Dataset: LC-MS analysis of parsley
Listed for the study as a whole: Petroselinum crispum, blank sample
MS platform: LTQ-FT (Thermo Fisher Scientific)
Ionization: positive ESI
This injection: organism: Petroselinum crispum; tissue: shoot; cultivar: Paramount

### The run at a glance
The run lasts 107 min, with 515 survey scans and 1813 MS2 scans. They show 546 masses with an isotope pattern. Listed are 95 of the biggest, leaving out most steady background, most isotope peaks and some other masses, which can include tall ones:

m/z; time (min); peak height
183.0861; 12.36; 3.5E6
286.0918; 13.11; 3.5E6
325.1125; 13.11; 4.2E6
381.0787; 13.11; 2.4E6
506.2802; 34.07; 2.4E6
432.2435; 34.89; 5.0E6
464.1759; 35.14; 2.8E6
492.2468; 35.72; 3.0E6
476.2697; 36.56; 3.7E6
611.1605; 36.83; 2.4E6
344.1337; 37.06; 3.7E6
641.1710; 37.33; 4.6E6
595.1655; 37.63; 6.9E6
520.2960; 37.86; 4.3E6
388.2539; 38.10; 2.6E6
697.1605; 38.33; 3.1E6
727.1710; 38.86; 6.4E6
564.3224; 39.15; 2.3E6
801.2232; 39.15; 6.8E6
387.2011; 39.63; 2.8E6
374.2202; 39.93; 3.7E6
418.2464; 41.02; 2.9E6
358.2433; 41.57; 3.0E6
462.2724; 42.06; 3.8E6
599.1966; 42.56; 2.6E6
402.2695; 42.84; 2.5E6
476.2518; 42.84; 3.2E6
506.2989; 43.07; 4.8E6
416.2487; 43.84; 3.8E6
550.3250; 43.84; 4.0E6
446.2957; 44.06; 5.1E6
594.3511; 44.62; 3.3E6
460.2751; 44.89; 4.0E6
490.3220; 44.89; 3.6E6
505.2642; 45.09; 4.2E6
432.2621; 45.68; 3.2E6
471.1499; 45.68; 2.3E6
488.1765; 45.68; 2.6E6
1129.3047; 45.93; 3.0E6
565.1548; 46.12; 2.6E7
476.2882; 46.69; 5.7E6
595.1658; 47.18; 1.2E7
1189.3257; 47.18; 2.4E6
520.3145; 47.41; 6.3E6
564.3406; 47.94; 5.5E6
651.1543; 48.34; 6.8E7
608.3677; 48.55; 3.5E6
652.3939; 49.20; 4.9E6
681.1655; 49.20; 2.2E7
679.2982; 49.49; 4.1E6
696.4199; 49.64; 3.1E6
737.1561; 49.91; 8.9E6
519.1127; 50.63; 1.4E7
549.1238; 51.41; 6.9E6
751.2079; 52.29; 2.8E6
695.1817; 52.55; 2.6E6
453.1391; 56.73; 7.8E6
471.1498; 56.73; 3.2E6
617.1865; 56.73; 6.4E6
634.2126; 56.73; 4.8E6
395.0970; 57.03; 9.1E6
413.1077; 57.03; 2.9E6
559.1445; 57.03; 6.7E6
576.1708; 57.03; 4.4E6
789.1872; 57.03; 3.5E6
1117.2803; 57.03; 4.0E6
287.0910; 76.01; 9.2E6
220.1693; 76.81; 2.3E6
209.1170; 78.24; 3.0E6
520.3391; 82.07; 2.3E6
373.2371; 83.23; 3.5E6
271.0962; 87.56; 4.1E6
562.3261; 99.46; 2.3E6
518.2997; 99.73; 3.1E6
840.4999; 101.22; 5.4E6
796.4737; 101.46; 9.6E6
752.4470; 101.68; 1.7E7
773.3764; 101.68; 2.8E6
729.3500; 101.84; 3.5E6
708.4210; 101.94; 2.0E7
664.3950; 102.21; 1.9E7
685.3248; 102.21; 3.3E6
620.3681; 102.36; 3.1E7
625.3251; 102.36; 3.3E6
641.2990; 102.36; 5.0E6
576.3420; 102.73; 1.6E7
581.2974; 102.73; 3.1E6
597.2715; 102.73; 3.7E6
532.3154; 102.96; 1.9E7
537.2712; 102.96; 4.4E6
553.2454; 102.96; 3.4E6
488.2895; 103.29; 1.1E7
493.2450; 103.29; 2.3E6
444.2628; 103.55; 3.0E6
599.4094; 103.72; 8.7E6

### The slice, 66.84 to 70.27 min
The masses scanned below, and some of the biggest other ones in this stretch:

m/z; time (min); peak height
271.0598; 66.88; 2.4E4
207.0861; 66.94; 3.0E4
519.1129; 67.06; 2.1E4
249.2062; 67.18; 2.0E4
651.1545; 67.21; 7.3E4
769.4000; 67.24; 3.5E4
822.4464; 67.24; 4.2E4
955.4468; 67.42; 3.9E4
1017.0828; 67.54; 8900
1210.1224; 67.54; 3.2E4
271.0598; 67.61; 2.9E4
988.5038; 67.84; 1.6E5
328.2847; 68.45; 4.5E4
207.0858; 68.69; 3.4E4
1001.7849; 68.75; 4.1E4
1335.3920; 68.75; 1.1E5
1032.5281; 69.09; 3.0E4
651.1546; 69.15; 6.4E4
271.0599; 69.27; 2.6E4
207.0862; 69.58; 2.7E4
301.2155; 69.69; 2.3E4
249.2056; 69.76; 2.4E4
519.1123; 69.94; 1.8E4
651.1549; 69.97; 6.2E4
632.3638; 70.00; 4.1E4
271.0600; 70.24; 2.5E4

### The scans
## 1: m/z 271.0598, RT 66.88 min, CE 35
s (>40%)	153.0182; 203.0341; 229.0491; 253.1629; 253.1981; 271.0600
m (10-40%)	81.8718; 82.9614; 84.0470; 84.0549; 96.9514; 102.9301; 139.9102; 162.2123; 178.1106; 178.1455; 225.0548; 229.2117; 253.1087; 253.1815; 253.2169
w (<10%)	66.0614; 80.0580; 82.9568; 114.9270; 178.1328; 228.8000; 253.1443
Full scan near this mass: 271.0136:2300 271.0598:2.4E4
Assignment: Ion formula C15H11O5+; adduct and structure open.

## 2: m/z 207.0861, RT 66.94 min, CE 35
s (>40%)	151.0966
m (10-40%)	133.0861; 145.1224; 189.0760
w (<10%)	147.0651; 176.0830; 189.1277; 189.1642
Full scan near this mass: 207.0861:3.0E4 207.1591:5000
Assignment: Likely formula C8H14O6 ([M+H]+, ion C8H15O6+). (p = 0.86).
Peaks: 133.0861 C6H13O3+ | 147.0651 C6H11O4+ | 151.0966 C6H15O4+ | 189.0760 C8H13O5+

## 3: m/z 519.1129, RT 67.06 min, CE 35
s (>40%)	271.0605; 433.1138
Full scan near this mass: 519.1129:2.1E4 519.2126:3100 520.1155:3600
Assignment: Tentatively O=C(O)CC(=O)OCC1OC(Oc2cc(O)c3c(=O)cc(-c4ccc(O)cc4)oc3c2)C(O)C(O)C1O or a related isomer (C24H22O13, [M+H]+). (p = 0.57).
Peaks: 271.0605 C15H11O5+ | 433.1138 C21H21O10+

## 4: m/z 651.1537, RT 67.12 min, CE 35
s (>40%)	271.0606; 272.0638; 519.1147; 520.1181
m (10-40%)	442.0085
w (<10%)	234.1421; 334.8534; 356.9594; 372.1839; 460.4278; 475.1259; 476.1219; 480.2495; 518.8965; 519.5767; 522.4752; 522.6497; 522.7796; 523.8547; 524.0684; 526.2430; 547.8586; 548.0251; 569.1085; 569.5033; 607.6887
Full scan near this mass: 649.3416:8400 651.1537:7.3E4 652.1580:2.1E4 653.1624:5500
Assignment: Ion formula C29H31O17+; adduct and structure open. A better scan would help confirm this. (p = 0.98).
Peaks: 271.0606 C15H11O5+ | 519.1147 C24H23O13+

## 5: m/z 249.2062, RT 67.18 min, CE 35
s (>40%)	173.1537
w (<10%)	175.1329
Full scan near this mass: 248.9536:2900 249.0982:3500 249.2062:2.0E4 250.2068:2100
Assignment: Likely formula C13H28O4 ([M+H]+, ion C13H29O4+). (p = 0.97). Class: Organooxygen compounds.
Peaks: 173.1537 C10H21O2+ | 175.1329 C9H19O3+

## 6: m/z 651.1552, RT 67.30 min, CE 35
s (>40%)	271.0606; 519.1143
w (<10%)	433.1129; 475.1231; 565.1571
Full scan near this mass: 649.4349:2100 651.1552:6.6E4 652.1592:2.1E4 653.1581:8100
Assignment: Likely formula C29H30O17 ([M+H]+, ion C29H31O17+). (p = 0.74).
Peaks: 271.0606 C15H11O5+ | 433.1129 C21H21O10+ | 475.1231 C23H23O11+ | 519.1143 C24H23O13+ | 565.1571 C26H29O14+

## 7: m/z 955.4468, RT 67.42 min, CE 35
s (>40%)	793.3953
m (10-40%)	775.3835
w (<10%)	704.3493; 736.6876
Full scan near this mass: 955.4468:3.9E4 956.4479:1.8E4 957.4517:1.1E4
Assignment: Mass differences fit C6H10O5 to 793.3953, C6H12O6 to 775.3835. No formula scored well. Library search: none.

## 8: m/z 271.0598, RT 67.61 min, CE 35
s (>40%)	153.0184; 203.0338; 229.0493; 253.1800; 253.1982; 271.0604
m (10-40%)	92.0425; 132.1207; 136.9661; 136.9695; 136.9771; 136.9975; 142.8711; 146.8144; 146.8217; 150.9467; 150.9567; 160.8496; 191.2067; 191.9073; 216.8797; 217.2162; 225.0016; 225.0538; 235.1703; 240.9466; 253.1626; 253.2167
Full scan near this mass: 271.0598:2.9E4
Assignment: Ion formula C15H11O5+; adduct and structure open. Some main peaks are unassigned, so the spectrum may be mixed.

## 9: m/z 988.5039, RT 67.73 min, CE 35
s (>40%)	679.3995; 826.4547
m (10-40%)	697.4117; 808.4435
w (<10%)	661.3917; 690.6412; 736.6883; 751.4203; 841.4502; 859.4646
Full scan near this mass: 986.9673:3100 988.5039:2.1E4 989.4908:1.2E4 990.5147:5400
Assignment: Mass differences fit C6H10O5 to 826.4547, C6H12O6 to 808.4435. No formula scored well. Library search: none.

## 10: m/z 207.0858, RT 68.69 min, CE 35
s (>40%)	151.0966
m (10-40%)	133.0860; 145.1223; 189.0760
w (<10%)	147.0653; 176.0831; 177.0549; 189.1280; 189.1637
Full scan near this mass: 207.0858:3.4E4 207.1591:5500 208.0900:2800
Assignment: Likely formula C8H14O6 ([M+H]+, ion C8H15O6+). (p = 0.86).
Peaks: 133.0860 C6H13O3+ | 147.0653 C6H11O4+ | 151.0966 C6H15O4+ | 189.0760 C8H13O5+

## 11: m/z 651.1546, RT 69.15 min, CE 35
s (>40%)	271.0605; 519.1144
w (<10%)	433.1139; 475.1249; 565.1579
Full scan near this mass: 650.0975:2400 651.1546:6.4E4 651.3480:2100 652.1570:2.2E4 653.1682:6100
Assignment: Likely formula C29H30O17 ([M+H]+, ion C29H31O17+). (p = 0.74).
Peaks: 271.0605 C15H11O5+ | 433.1139 C21H21O10+ | 475.1249 C23H23O11+ | 519.1144 C24H23O13+ | 565.1579 C26H29O14+

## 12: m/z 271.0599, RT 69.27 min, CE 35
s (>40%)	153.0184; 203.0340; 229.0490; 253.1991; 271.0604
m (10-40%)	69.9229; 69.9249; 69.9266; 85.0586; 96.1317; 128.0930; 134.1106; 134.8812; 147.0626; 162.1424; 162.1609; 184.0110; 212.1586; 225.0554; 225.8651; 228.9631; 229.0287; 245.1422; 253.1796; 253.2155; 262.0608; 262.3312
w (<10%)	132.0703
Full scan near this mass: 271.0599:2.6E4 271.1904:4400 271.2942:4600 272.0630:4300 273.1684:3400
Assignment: Ion formula C15H11O5+; adduct and structure open. Some main peaks are unassigned, so the spectrum may be mixed.

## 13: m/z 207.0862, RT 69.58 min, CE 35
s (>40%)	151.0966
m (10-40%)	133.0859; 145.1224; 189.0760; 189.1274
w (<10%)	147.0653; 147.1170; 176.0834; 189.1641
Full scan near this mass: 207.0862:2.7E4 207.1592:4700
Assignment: Likely formula C8H14O6 ([M+H]+, ion C8H15O6+). (p = 0.85).
Peaks: 133.0859 C6H13O3+ | 147.0653 C6H11O4+ | 151.0966 C6H15O4+ | 189.0760 C8H13O5+

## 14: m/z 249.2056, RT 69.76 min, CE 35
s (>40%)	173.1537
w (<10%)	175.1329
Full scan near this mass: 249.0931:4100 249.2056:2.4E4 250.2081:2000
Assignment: Likely formula C13H28O4 ([M+H]+, ion C13H29O4+). (p = 0.97). Class: Organooxygen compounds.
Peaks: 173.1537 C10H21O2+ | 175.1329 C9H19O3+

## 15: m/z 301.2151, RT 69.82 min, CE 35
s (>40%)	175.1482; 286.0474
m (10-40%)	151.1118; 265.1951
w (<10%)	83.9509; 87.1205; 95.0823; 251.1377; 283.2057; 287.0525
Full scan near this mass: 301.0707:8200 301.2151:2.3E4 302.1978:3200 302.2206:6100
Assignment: Mass differences fit 2 H2O to 265.1951. No formula scored well. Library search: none.

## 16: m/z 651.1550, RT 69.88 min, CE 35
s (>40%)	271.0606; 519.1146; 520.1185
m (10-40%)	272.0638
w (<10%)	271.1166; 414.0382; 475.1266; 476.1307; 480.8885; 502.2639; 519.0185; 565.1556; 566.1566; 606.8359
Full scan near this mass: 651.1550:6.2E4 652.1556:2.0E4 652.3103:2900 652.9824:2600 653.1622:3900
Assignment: Ion formula C29H31O17+; adduct and structure open. A better scan would help confirm this. (p = 0.98).
Peaks: 271.0606 C15H11O5+ | 519.1146 C24H23O13+ | 565.1556 C26H29O14+

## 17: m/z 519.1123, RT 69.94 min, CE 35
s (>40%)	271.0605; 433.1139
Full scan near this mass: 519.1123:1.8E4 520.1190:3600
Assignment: Tentatively O=C(O)CC(=O)OCC1OC(Oc2cc(O)c3c(=O)cc(-c4ccc(O)cc4)oc3c2)C(O)C(O)C1O or a related isomer (C24H22O13, [M+H]+). (p = 0.56).
Peaks: 271.0605 C15H11O5+ | 433.1139 C21H21O10+

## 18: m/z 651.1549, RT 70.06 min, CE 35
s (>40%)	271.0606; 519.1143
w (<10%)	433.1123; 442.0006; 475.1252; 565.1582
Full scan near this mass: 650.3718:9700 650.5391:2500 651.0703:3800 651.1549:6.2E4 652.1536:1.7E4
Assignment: Likely formula C29H30O17 ([M+H]+, ion C29H31O17+). (p = 0.74).
Peaks: 271.0606 C15H11O5+ | 433.1123 C21H21O10+ | 475.1252 C23H23O11+ | 519.1143 C24H23O13+

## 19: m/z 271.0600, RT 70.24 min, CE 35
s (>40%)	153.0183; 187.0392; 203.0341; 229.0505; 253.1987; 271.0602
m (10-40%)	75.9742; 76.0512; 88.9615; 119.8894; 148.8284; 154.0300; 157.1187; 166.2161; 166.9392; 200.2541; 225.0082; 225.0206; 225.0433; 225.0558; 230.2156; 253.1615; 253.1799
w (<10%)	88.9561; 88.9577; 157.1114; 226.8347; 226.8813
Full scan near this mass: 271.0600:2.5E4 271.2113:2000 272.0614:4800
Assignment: Ion formula C15H11O5+; adduct and structure open.

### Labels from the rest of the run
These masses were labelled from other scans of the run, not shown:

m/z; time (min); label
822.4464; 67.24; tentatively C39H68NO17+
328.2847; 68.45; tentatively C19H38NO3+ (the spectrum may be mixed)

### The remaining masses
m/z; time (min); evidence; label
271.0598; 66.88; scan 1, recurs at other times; probably C15H11O5+ (perhaps background, or a peak's tail)
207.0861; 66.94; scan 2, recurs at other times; probably C8H14O6 [M+H]+ (perhaps background, or a peak's tail)
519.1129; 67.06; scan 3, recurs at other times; tentatively O=C(O)CC(=O)OCC1OC(Oc2cc(O)c3c(=O)cc(-c4ccc(O)cc4)oc3c2)C(O)C(O)C1O or an isomer, C24H22O13 [M+H]+ (perhaps background, or a peak's tail)
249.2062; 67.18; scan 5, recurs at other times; probably C13H28O4 [M+H]+ (perhaps background, or a peak's tail)
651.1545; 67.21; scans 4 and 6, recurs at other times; probably C29H30O17 [M+H]+ (perhaps background, or a peak's tail)
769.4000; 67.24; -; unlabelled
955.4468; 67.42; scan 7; unlabelled
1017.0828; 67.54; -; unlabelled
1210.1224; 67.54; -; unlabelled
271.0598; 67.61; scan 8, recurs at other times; probably C15H11O5+ (the spectrum may be mixed) (perhaps background, or a peak's tail)
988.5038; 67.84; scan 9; unlabelled
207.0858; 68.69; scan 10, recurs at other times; probably C8H14O6 [M+H]+ (perhaps background, or a peak's tail)
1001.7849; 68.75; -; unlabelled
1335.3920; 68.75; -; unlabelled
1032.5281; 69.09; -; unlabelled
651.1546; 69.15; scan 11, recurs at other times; probably C29H30O17 [M+H]+ (perhaps background, or a peak's tail)
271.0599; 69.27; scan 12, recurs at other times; probably C15H11O5+ (the spectrum may be mixed) (perhaps background, or a peak's tail)
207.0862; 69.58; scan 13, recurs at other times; probably C8H14O6 [M+H]+ (perhaps background, or a peak's tail)
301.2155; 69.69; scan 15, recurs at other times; unlabelled (perhaps background, or a peak's tail)
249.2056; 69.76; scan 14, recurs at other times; probably C13H28O4 [M+H]+ (perhaps background, or a peak's tail)
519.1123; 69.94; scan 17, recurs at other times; tentatively O=C(O)CC(=O)OCC1OC(Oc2cc(O)c3c(=O)cc(-c4ccc(O)cc4)oc3c2)C(O)C(O)C1O or an isomer, C24H22O13 [M+H]+ (perhaps background, or a peak's tail)
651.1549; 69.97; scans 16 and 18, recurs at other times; probably C29H30O17 [M+H]+ (perhaps background, or a peak's tail)
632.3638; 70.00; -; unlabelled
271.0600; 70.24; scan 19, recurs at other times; probably C15H11O5+ (perhaps background, or a peak's tail)